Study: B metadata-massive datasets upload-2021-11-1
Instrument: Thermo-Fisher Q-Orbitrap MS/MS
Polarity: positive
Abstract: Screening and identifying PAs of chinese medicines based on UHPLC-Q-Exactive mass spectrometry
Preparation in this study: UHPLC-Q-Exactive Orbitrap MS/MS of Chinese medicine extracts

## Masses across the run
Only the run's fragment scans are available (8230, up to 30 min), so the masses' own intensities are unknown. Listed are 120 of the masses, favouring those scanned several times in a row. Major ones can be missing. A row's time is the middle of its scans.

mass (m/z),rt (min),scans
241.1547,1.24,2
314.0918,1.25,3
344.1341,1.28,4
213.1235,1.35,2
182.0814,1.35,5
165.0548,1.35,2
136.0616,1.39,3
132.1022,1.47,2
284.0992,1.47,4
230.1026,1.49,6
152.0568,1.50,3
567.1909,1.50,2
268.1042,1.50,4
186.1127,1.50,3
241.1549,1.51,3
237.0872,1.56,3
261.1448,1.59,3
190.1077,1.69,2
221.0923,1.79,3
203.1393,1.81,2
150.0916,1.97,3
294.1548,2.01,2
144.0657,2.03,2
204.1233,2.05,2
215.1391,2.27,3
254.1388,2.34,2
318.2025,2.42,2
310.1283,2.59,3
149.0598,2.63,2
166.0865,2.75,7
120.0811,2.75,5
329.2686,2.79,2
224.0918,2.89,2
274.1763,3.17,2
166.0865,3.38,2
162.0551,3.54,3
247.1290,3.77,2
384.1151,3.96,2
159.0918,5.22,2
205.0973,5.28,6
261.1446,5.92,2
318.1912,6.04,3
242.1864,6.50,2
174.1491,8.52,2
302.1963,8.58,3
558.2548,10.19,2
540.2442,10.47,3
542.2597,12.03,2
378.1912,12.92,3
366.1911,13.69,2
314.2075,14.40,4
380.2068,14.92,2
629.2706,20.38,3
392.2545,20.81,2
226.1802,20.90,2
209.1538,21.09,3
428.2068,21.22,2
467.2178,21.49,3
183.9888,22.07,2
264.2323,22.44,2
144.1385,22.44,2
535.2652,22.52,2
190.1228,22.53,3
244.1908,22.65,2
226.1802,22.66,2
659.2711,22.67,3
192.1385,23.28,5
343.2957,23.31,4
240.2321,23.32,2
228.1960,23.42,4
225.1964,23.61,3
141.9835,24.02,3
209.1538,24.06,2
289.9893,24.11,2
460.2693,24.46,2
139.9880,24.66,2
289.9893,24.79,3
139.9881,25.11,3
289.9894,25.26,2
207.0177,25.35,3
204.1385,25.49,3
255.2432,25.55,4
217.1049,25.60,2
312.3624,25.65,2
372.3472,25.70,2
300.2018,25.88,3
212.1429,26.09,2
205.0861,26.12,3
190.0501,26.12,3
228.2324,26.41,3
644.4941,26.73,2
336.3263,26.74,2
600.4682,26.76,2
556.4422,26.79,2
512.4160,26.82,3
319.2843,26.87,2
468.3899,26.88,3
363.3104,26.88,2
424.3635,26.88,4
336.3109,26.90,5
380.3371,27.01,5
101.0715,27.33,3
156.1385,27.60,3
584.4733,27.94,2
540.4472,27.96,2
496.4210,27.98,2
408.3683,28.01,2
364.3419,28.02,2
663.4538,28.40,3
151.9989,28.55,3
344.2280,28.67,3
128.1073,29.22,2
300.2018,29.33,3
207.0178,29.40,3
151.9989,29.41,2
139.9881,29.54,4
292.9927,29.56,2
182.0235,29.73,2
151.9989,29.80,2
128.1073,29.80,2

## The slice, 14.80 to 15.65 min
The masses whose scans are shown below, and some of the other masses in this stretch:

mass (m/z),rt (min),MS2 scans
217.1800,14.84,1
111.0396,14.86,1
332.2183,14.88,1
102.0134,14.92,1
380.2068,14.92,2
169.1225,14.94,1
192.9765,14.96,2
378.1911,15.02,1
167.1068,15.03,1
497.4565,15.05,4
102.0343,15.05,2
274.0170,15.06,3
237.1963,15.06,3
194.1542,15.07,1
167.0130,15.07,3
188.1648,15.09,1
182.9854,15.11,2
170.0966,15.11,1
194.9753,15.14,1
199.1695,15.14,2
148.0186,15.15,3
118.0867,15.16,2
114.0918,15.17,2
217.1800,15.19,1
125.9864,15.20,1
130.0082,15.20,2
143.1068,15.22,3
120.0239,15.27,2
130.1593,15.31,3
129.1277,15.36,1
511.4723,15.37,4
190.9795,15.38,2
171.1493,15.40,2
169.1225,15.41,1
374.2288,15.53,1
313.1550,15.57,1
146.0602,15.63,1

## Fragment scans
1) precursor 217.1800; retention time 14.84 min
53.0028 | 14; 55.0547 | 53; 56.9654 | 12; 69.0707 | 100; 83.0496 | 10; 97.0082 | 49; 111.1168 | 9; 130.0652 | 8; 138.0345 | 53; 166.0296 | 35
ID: Likely formula C12H24O3 ([M+H]+, ion C12H25O3+). Estimated probability 0.94.
Possible structures for C12H24O3 [M+H]+ (probability): CC(C)C(=O)OCC(C)(C)C(O)C(C)C, p=0.07; (1-hydroxy-2,2,4-trimethylpentan-3-yl) 2-methylpropanoate, CC(C)C(=O)OC(C(C)C)C(C)(C)CO, p=0.04; none of these, p=0.89
Assigned peaks: 53.0028 C3HO+; 55.0547 C4H7+ (loss of C8H18O3); 69.0707 C5H9+ (loss of C7H16O3); 83.0496 C5H7O+; 111.1168 C8H15+ (loss of C4H10O3)

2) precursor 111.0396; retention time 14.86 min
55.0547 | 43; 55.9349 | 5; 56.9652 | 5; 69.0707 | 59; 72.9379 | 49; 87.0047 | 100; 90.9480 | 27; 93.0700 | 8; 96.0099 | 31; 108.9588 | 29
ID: No formula scored well. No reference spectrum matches.

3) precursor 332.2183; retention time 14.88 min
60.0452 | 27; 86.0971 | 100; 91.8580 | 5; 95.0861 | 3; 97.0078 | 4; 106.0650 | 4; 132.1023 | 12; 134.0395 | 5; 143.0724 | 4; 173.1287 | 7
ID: Ion formula probably C15H30N3O5+. Estimated probability 0.80.
Possible structures for C15H29N3O5 [M+H]+ (probability): Ser-Leu-Leu, CC(C)CC(NC(=O)C(CC(C)C)NC(=O)C(N)CO)C(=O)O, p=0.09; Ser-Leu-Ile, CCC(C)C(NC(=O)C(CC(C)C)NC(=O)C(N)CO)C(=O)O, p=0.07; Leu-Ser-Ile, CCC(C)C(NC(=O)C(CO)NC(=O)C(N)CC(C)C)C(=O)O, p=0.07; Ile-Ser-Ile, CCC(C)C(N)C(=O)NC(CO)C(=O)NC(C(=O)O)C(C)CC, p=0.07; Ser-Ile-Ile, CCC(C)C(NC(=O)C(NC(=O)C(N)CO)C(C)CC)C(=O)O, p=0.07; none of these, p=0.63
Assigned peaks: 60.0452 C2H6NO+; 86.0971 C5H12N+; 132.1023 C6H14NO2+; 173.1287 C8H17N2O2+ (loss of C7H13NO3)

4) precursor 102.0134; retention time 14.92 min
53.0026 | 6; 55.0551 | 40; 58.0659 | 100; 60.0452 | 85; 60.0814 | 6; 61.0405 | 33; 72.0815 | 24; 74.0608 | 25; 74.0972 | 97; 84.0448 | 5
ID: No formula scored well. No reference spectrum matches.

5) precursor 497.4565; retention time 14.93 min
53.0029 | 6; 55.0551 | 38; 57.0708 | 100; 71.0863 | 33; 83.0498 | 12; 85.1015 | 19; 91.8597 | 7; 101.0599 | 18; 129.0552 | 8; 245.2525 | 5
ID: Ion formula probably C31H61O4+. Estimated probability 0.81. Likely class: Fatty Acyls.
Assigned peaks: 53.0029 C3HO+; 55.0551 C4H7+; 57.0708 C4H9+; 71.0863 C5H11+; 83.0498 C5H7O+; 85.1015 C6H13+; 101.0599 C5H9O2+; 129.0552 C6H9O3+

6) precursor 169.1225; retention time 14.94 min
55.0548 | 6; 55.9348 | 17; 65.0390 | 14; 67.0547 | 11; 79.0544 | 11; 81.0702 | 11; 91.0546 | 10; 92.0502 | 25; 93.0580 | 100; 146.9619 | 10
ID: Likely formula C10H16O2 ([M+H]+, ion C10H17O2+). Much of the strong signal is not assigned to this ion.

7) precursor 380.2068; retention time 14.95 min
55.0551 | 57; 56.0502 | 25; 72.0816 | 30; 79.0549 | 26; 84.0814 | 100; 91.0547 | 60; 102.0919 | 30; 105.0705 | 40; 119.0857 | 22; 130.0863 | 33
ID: Likely formula C20H29NO6 ([M+H]+, ion C20H30NO6+). Estimated probability 0.87. Likely class: Prenol lipids.
Possible structures for C20H29NO6 [M+H]+ (probability): pulchellamine E, C=C1CC(O)C2C(CNC(C(=O)O)C(C)C)C(=O)OC2C2C(=C)C(O)CC12, p=0.35; none of these, p=0.65
Assigned peaks: 55.0551 C4H7+; 56.0502 C3H6N+; 72.0816 C4H10N+; 79.0549 C6H7+; 84.0814 C5H10N+; 91.0547 C7H7+; 102.0919 C5H12NO+; 105.0705 C8H9+; 119.0857 C9H11+; 130.0863 C6H12NO2+

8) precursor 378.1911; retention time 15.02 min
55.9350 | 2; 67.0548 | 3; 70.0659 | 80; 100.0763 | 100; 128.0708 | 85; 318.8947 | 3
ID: Likely formula C20H27NO6 ([M+H]+, ion C20H28NO6+). Estimated probability 0.89.
Assigned peaks: 70.0659 C4H8N+; 100.0763 C5H10NO+; 128.0708 C6H10NO2+

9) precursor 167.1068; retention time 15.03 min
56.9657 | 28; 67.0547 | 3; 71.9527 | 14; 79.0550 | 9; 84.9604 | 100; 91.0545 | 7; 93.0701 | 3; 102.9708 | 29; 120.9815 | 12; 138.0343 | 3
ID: Ion formula probably C10H15O2+. This spectrum alone may not be enough to confirm it. Much of the strong signal is not assigned to this ion.

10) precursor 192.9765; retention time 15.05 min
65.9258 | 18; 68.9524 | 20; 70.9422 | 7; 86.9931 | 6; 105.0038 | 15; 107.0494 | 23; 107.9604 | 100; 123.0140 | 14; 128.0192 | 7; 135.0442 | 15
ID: No formula scored well. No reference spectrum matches.

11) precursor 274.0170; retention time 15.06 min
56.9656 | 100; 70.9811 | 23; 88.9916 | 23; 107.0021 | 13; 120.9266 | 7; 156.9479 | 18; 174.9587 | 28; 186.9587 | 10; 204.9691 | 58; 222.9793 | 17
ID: Reads as inorganic or metal-containing ion. Estimated probability 0.80.

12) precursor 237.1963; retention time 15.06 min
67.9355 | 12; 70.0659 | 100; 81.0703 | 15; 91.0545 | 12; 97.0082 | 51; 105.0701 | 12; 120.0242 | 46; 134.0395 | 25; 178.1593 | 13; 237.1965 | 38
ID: Ion formula probably C14H25N2O+. Estimated probability 0.54.
Assigned peaks: 70.0659 C4H8N+ (loss of C10H17NO); 81.0703 C6H9+ (loss of C8H16N2O); 91.0545 C7H7+ (loss of C7H18N2O); 105.0701 C8H9+ (loss of C6H16N2O); 178.1593 C12H20N+ (loss of C2H5NO); 237.1965 C14H25N2O+ precursor

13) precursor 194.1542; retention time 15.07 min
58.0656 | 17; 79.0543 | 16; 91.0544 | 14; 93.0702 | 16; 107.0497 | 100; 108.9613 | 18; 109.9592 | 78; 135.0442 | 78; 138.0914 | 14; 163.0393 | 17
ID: Ion formula probably C12H20NO+. Estimated probability 0.79.
Assigned peaks: 58.0656 C3H8N+ (loss of C9H12O); 79.0543 C6H7+ (loss of C6H13NO); 91.0544 C7H7+ (loss of C5H13NO); 93.0702 C7H9+ (loss of C5H11NO); 107.0497 C7H7O+ (loss of C5H13N); 138.0914 C8H12NO+ (loss of C4H8)

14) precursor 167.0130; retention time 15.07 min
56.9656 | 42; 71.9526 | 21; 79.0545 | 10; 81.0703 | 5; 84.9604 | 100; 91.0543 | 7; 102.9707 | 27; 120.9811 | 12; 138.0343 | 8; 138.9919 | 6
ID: Probably not a sample metabolite as such: calcium adduct ion, CaC5H7N2O2+. Estimated probability 0.75.

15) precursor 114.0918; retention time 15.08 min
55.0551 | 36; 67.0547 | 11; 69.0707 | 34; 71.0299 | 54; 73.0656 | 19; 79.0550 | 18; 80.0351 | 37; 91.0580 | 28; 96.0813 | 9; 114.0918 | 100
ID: Composition C6H12NO+; not identified further. Estimated probability 0.99.
Assigned peaks: 55.0551 C4H7+ (loss of C2H5NO); 67.0547 C5H7+ (loss of CH5NO); 69.0707 C5H9+ (loss of CH3NO); 73.0656 C4H9O+ (loss of C2H3N); 79.0550 C6H7+ (loss of H2O + NH3); 96.0813 C6H10N+ (loss of H2O); 114.0918 C6H12NO+ precursor

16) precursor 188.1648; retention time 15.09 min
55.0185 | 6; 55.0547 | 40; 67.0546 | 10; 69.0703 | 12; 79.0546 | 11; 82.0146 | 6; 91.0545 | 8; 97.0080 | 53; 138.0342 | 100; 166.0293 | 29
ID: Ion formula probably C10H22NO2+. Much of the strong signal is not assigned to this ion.

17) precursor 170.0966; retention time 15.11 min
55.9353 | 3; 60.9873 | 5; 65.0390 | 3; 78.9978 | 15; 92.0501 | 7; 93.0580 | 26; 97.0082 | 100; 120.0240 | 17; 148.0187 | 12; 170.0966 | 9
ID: Composition C12H12N+; not identified further.

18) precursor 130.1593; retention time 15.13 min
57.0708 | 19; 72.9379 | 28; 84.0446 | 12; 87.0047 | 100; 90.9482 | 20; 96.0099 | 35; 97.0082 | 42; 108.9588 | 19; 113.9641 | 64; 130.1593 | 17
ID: Ion formula probably C8H20N+. This spectrum alone may not be enough to confirm it. Much of the strong signal is not assigned to this ion.

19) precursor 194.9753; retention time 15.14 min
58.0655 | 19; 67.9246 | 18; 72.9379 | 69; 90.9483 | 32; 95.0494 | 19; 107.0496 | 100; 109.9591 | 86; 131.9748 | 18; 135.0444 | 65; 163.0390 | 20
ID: No formula scored well. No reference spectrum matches.

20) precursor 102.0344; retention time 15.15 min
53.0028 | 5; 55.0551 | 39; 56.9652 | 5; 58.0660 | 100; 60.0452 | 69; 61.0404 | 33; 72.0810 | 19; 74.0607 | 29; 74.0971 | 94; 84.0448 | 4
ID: No formula scored well. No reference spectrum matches.

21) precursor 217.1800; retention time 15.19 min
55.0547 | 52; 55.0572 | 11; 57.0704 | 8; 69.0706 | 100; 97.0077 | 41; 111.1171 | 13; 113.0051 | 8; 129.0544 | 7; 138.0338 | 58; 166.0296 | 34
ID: Likely formula C12H24O3 ([M+H]+, ion C12H25O3+). Estimated probability 0.94.
Possible structures for C12H24O3 [M+H]+ (probability): CC(C)C(=O)OCC(C)(C)C(O)C(C)C, p=0.07; (1-hydroxy-2,2,4-trimethylpentan-3-yl) 2-methylpropanoate, CC(C)C(=O)OC(C(C)C)C(C)(C)CO, p=0.04; none of these, p=0.89
Assigned peaks: 55.0547 C4H7+ (loss of C8H18O3); 57.0704 C4H9+ (loss of C8H16O3); 69.0706 C5H9+ (loss of C7H16O3); 111.1171 C8H15+ (loss of C4H10O3)

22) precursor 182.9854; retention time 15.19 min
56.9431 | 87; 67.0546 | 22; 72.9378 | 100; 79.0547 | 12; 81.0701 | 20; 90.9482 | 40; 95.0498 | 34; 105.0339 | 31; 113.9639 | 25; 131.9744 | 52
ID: Reads as inorganic or metal-containing ion. Estimated probability 0.80.

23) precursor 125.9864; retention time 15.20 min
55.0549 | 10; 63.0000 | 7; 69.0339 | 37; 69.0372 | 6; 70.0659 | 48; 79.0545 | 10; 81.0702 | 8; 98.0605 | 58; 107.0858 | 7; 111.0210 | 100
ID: No formula scored well. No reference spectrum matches.

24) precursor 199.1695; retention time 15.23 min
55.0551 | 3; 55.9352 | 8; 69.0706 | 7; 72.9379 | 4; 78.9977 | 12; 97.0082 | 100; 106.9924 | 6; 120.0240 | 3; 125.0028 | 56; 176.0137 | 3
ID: Composition C12H23O2+; not identified further. Another ion of the same compound would help confirm this. Much of the strong signal is not assigned to this ion.

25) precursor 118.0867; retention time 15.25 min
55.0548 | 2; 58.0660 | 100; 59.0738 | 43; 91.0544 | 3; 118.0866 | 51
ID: Composition C5H12NO2+; not identified further. Estimated probability 1.00. Likely class: Carboxylic acids and derivatives.
Assigned peaks: 58.0660 C3H8N+ (loss of C2H4O2); 118.0866 C5H12NO2+ precursor

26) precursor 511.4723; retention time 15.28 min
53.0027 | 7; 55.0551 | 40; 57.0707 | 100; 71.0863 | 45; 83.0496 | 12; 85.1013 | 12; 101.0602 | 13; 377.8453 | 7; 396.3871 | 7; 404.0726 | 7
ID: Ion formula probably C32H63O4+. Estimated probability 0.75. Likely class: Fatty Acyls.
Assigned peaks: 53.0027 C3HO+; 55.0551 C4H7+; 57.0707 C4H9+; 71.0863 C5H11+; 83.0496 C5H7O+; 85.1013 C6H13+; 101.0602 C5H9O2+

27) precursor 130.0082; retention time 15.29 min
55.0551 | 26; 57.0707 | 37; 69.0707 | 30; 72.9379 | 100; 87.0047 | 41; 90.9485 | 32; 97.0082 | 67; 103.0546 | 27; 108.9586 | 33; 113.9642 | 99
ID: No formula scored well. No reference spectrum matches.

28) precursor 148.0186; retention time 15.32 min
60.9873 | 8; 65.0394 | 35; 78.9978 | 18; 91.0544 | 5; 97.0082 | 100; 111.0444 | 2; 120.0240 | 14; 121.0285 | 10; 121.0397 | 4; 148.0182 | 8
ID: Composition C11H2N+; not identified further. May be an in-source fragment.

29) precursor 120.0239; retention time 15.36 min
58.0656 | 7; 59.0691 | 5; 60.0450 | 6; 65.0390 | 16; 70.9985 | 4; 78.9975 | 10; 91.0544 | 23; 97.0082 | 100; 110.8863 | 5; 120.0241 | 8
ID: Small ions: 60.0450 C2H6NO+. No formula scored well. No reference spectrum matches.

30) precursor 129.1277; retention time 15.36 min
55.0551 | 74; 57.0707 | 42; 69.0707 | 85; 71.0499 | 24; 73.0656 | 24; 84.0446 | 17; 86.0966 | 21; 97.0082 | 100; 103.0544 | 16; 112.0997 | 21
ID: Mass differences fit C4H8 to 73.0656. Small ions: 86.0966 C5H12N+. Possible markers: 86.0966 (leucine or isoleucine immonium). No formula scored well. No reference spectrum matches.

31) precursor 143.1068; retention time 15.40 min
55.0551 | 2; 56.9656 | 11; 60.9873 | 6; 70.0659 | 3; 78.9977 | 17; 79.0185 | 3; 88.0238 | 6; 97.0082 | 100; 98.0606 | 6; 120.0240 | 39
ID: Ion formula probably C8H15O2+. This spectrum alone may not be enough to confirm it. Much of the strong signal is not assigned to this ion.

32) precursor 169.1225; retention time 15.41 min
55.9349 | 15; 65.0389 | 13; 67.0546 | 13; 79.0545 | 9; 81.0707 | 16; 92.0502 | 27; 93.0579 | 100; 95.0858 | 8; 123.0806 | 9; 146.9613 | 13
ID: Likely formula C10H16O2 ([M+H]+, ion C10H17O2+). Much of the strong signal is not assigned to this ion.

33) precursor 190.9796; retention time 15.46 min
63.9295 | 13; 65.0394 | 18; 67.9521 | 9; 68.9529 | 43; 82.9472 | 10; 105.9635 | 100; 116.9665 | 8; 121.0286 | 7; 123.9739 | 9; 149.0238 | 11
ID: Probably not a sample metabolite as such: calcium adduct ion, CaC3H7N2O3S+. Estimated probability 0.53.

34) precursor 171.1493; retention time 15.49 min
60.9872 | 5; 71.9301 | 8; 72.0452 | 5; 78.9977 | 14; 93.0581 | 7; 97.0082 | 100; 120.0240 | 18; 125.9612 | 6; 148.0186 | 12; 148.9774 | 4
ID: Ion formula probably C9H19N2O+. This spectrum alone may not be enough to confirm it. Much of the strong signal is not assigned to this ion.

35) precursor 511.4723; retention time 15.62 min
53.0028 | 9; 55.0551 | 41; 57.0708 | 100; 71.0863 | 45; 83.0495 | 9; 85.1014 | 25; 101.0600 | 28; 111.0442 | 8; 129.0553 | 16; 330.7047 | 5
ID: Composition C32H63O4+; not identified further. Estimated probability 0.98.
Assigned peaks: 53.0028 C3HO+; 55.0551 C4H7+; 57.0708 C4H9+; 71.0863 C5H11+; 83.0495 C5H7O+; 85.1014 C6H13+; 101.0600 C5H9O2+; 111.0442 C6H7O2+; 129.0553 C6H9O3+

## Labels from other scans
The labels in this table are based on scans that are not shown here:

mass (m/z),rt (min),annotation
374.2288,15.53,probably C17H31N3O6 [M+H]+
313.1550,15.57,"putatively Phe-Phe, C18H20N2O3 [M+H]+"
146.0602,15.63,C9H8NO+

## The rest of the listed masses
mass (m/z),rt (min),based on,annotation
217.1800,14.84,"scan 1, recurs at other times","probably C12H24O3 [M+H]+ (perhaps background, or a peak's tail)"
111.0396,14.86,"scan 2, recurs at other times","no label (perhaps background, or a peak's tail)"
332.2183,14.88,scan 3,tentatively C15H30N3O5+
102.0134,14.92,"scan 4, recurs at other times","no label (perhaps background, or a peak's tail)"
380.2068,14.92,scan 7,probably C20H29NO6 [M+H]+
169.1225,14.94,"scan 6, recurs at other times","probably C10H16O2 [M+H]+ (the spectrum may be mixed) (perhaps background, or a peak's tail)"
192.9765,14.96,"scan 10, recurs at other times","no label (perhaps background, or a peak's tail)"
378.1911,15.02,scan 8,probably C20H27NO6 [M+H]+
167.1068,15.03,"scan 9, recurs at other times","tentatively C10H15O2+ (the spectrum may be mixed) (perhaps background, or a peak's tail)"
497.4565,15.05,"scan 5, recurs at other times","tentatively C31H61O4+ (perhaps background, or a peak's tail)"
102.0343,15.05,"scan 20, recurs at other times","no label (perhaps background, or a peak's tail)"
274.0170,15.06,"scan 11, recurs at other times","probably an inorganic or metal-containing ion (perhaps background, or a peak's tail)"
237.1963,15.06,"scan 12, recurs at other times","tentatively C14H25N2O+ (perhaps background, or a peak's tail)"
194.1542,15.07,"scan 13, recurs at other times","tentatively C12H20NO+ (perhaps background, or a peak's tail)"
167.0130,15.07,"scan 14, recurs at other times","probably a calcium adduct ion (perhaps background, or a peak's tail)"
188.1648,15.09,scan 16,tentatively C10H22NO2+ (the spectrum may be mixed)
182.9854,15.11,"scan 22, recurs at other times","probably an inorganic or metal-containing ion (perhaps background, or a peak's tail)"
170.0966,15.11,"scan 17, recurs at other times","probably C12H12N+ (perhaps background, or a peak's tail)"
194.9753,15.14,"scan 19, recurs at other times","no label (perhaps background, or a peak's tail)"
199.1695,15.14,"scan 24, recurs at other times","probably C12H23O2+ (the spectrum may be mixed) (perhaps background, or a peak's tail)"
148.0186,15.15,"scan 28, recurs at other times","probably C11H2N+ (perhaps background, or a peak's tail)"
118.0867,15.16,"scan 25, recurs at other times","C5H12NO2+ (perhaps background, or a peak's tail)"
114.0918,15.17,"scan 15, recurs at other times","C6H12NO+ (perhaps background, or a peak's tail)"
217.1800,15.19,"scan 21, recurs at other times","probably C12H24O3 [M+H]+ (perhaps background, or a peak's tail)"
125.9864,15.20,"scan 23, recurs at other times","no label (perhaps background, or a peak's tail)"
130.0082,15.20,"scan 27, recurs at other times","no label (perhaps background, or a peak's tail)"
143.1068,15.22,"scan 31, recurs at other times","tentatively C8H15O2+ (the spectrum may be mixed) (perhaps background, or a peak's tail)"
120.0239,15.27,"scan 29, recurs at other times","no label (perhaps background, or a peak's tail)"
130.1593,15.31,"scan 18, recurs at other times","tentatively C8H20N+ (the spectrum may be mixed) (perhaps background, or a peak's tail)"
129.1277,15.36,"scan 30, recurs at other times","no label (perhaps background, or a peak's tail)"
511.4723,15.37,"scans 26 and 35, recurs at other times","tentatively C32H63O4+ (perhaps background, or a peak's tail)"
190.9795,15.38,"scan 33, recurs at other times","probably a calcium adduct ion (perhaps background, or a peak's tail)"
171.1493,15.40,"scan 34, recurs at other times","tentatively C9H19N2O+ (the spectrum may be mixed) (perhaps background, or a peak's tail)"
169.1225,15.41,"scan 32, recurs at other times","probably C10H16O2 [M+H]+ (the spectrum may be mixed) (perhaps background, or a peak's tail)"